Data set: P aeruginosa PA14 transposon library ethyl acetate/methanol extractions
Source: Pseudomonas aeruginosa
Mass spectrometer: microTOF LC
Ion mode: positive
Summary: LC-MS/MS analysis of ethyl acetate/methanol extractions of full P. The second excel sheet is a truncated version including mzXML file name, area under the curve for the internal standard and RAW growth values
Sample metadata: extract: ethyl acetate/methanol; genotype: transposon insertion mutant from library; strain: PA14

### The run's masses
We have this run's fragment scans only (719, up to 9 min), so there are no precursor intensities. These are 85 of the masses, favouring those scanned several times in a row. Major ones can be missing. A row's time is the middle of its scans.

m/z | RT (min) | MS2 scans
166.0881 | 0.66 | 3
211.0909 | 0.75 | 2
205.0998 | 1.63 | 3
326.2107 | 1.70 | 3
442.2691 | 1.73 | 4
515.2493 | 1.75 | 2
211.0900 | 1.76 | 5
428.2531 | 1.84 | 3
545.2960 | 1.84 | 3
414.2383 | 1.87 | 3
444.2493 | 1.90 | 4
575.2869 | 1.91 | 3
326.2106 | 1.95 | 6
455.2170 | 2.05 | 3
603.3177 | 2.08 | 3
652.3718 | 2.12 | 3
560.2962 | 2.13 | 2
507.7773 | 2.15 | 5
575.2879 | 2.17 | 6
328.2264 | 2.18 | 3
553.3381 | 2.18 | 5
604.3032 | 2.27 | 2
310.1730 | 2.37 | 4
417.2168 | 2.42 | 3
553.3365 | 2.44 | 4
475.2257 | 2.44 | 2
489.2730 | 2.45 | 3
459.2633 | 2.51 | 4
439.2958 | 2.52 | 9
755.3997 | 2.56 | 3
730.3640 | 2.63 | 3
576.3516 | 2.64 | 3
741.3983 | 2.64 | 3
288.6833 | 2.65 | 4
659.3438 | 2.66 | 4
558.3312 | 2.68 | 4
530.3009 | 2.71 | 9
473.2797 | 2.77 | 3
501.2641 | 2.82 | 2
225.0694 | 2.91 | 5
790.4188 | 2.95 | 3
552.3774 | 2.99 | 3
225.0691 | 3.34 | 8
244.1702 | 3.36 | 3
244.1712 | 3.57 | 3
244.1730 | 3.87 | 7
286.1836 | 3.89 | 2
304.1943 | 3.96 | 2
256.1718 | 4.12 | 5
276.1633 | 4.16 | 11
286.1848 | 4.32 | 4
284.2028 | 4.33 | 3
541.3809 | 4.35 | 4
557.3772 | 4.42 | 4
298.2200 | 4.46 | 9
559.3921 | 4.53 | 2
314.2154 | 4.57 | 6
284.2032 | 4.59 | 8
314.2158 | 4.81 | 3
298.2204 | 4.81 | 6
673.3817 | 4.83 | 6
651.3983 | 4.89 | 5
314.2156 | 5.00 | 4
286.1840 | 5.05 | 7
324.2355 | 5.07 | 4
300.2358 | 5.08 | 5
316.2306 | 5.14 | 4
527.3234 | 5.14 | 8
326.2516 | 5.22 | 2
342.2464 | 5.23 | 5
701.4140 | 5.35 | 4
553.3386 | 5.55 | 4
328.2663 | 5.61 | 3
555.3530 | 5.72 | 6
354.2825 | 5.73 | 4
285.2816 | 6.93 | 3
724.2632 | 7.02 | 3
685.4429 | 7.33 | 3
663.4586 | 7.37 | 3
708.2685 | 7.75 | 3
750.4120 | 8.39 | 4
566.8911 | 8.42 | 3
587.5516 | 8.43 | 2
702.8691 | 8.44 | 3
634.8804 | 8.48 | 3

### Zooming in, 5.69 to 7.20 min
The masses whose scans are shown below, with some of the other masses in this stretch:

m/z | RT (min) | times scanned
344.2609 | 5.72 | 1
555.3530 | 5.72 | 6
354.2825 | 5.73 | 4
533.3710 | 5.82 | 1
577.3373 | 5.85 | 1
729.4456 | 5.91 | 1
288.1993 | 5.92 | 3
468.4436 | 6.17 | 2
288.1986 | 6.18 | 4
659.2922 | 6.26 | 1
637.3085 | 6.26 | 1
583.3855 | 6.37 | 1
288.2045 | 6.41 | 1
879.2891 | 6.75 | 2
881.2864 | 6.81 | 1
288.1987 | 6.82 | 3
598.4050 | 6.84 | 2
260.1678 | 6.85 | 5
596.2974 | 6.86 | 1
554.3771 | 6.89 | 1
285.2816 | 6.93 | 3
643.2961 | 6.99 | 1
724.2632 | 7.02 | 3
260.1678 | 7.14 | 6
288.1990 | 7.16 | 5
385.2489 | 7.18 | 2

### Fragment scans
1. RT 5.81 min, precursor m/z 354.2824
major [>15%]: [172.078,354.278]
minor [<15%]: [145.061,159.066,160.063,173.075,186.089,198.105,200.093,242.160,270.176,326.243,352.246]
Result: Tentative composition C24H36NO+.

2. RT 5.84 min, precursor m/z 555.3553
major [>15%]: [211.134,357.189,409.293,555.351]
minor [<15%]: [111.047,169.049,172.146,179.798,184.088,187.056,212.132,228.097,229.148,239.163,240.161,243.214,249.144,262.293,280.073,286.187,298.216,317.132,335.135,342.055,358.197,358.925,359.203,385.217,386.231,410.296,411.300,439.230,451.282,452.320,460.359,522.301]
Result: [M+Na]+ of C28H52O9; a weak lead is CCCCCCCCCC(CC(=O)O)OC(=O)CC(CCCCCCC)OC1OC(C)C(O)C(O)C1O or something close to it. (p = 0.51).
Chance of each structure for C28H52O9 [M+Na]+: CCCCCCCCCC(CC(=O)O)OC(=O)CC(CCCCCCC)OC1OC(C)C(O)C(O)C1O, p=0.41; CCCCCCCCCC(CC(=O)OC(CCCCCCC)CC(=O)O)OC1OC(C)C(O)C(O)C1O, p=0.14; not listed, p=0.45
Annotated peaks: 211.134: C12H19O3+; 385.217: C18H34NaO7+; 409.293: C22H42NaO5+; 555.351: precursor

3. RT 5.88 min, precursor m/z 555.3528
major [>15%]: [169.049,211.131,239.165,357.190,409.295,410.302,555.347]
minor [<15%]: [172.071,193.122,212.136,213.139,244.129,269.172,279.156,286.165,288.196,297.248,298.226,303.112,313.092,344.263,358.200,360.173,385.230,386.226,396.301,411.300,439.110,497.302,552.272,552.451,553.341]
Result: [M+Na]+ of C28H52O9; a weak lead is CCCCCCCCCC(CC(=O)O)OC(=O)CC(CCCCCCC)OC1OC(C)C(O)C(O)C1O or something close to it. This scan alone may not settle the call. (p = 0.51).
Chance of each structure for C28H52O9 [M+Na]+: CCCCCCCCCC(CC(=O)O)OC(=O)CC(CCCCCCC)OC1OC(C)C(O)C(O)C1O, p=0.34; CCCCCCCCCC(CC(=O)OC(CCCCCCC)CC(=O)O)OC1OC(C)C(O)C(O)C1O, p=0.11; not listed, p=0.55
Annotated peaks: 313.092: C12H18NaO8+

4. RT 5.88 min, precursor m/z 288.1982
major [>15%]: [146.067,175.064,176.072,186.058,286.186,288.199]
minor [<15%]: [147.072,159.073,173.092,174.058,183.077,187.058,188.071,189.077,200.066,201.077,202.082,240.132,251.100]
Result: Probably not a sample metabolite as such: magnesium adduct ion, MgC14H29N2ONa+. (p = 0.58)

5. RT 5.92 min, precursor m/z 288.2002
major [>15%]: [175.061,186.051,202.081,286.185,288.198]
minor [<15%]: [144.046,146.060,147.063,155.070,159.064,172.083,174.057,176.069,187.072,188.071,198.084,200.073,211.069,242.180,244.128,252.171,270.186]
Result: Probably not a sample metabolite as such: magnesium adduct ion, MgC14H29N2ONa+. (p = 0.58)

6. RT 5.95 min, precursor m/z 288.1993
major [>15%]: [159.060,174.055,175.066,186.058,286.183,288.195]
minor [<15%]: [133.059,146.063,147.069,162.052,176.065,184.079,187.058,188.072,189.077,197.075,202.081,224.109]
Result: Probably not a sample metabolite as such: calcium adduct ion, CaC17H30N+. (p = 0.56)

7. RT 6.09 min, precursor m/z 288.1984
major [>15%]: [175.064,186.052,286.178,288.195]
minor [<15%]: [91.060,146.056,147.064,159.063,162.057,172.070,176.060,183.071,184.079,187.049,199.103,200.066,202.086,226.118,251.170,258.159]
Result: Tentative composition C18H26NO2+. This scan alone may not settle the call.

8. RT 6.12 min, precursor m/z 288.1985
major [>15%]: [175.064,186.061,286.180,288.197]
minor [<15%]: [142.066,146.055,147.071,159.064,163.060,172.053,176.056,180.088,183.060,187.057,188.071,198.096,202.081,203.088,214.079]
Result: Tentative composition C18H26NO2+. This scan alone may not settle the call.

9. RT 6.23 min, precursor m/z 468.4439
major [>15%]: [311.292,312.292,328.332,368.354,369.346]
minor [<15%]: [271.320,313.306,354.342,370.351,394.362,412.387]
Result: [M+H]+ of C29H57NO3; a weak lead is CCCCCCCCCCCCCCCCCC(=O)OCCN1C(C)(C)CC(O)CC1(C)C or something close to it. This scan alone may not settle the call. (p = 0.59).
Annotated peaks: 311.292: C20H39O2+; 312.292: C19H38NO2+; 313.306: C20H41O2+; 368.354: C23H46NO2+

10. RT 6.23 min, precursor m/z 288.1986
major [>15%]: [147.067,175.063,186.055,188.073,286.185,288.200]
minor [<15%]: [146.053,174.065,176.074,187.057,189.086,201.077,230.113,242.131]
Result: Probably not a sample metabolite as such: calcium adduct ion, CaC17H30N+. (p = 0.56)

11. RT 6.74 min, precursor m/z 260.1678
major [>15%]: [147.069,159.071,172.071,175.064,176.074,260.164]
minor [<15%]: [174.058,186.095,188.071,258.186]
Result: Probably not a sample metabolite as such: calcium adduct ion, CaC15H26N+. (p = 0.82)

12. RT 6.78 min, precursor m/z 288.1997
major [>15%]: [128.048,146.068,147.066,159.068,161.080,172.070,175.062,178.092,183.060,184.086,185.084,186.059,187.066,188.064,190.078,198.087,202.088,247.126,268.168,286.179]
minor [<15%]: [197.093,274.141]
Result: Composition C18H26NO2+; not identified further. This scan alone may not settle the call.

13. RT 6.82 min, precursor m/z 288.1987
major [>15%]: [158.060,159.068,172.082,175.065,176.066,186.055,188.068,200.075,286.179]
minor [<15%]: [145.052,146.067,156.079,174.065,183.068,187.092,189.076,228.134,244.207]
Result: Composition C18H26NO2+; not identified further.

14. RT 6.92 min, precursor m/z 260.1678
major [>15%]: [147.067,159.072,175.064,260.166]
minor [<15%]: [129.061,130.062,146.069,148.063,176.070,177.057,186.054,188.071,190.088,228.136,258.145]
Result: C16H22NO2+; most likely C16H21NO2 as [M+H]+. No structure assigned. (p = 0.74).
Chance of each structure for C16H21NO2 [M+H]+: 2-heptyl-3-hydroxy-4(1H)-Quinolone, CCCCCCCc1nc2ccccc2c(O)c1O, p=0.38; not listed, p=0.62
Annotated peaks: 188.071: C11H10NO2+ (loss of C5H12); 190.088: C11H12NO2+ (loss of C5H10); 228.136: C15H18NO+ (loss of CH4O); 260.166: precursor

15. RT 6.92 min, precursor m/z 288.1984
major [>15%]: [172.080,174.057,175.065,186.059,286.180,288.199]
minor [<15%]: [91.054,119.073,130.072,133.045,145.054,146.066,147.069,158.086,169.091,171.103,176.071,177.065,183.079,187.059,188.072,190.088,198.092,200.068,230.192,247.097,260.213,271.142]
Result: Composition C18H26NO2+; not identified further. This scan alone may not settle the call.

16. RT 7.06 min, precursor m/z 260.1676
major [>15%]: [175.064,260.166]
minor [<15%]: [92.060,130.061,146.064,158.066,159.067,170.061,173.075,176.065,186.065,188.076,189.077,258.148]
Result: Probably not a sample metabolite as such: calcium adduct ion, CaC15H26N+. (p = 0.68)

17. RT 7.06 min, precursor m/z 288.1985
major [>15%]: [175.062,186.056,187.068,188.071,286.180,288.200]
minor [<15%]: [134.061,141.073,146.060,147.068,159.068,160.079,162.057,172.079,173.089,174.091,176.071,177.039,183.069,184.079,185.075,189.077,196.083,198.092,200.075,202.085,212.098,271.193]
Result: Probably not a sample metabolite as such: calcium adduct ion, CaC17H30N+. (p = 0.56)

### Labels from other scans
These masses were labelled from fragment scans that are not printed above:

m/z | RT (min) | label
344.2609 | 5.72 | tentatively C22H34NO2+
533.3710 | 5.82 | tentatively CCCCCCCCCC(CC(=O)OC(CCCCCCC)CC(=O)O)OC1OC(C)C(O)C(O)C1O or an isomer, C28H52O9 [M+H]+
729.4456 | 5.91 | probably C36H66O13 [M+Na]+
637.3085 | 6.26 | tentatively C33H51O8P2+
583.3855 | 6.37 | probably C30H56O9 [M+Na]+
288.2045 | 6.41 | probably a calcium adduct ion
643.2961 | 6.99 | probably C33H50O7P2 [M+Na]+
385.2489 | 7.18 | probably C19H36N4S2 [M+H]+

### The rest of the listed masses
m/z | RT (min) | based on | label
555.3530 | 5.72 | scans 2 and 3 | tentatively CCCCCCCCCC(CC(=O)O)OC(=O)CC(CCCCCCC)OC1OC(C)C(O)C(O)C1O or an isomer, C28H52O9 [M+Na]+
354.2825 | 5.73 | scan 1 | tentatively C24H36NO+
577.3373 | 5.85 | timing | probably [M+2Na-H]+ of the molecule that gives 533.3710 (C28H52O9)
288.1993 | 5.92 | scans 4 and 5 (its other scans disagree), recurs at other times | probably a magnesium adduct ion (perhaps background, or a peak's tail)
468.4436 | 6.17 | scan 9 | tentatively CCCCCCCCCCCCCCCCCC(=O)OCCN1C(C)(C)CC(O)CC1(C)C or an isomer, C29H57NO3 [M+H]+, usually a lab contaminant
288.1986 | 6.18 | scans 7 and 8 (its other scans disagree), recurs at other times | tentatively C18H26NO2+ (perhaps background, or a peak's tail)
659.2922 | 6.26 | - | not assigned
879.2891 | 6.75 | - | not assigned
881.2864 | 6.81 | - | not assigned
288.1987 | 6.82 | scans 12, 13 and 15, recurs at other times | probably C18H26NO2+ (perhaps background, or a peak's tail)
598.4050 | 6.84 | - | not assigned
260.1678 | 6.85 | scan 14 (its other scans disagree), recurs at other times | probably C16H21NO2 [M+H]+ (perhaps background, or a peak's tail)
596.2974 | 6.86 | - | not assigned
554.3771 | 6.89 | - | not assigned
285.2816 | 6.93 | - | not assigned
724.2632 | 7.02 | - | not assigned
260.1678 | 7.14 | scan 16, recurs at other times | probably a calcium adduct ion (perhaps background, or a peak's tail)
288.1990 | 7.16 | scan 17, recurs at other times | probably a calcium adduct ion (perhaps background, or a peak's tail)

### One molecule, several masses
- At 5.82 min, 2 masses probably come from one molecule, tentatively CCCCCCCCCC(CC(=O)OC(CCCCCCC)CC(=O)O)OC1OC(C)C(O)C(O)C1O or an isomer (C28H52O9): 533.3710 [M+H]+ and 577.3373 [M+2Na-H]+.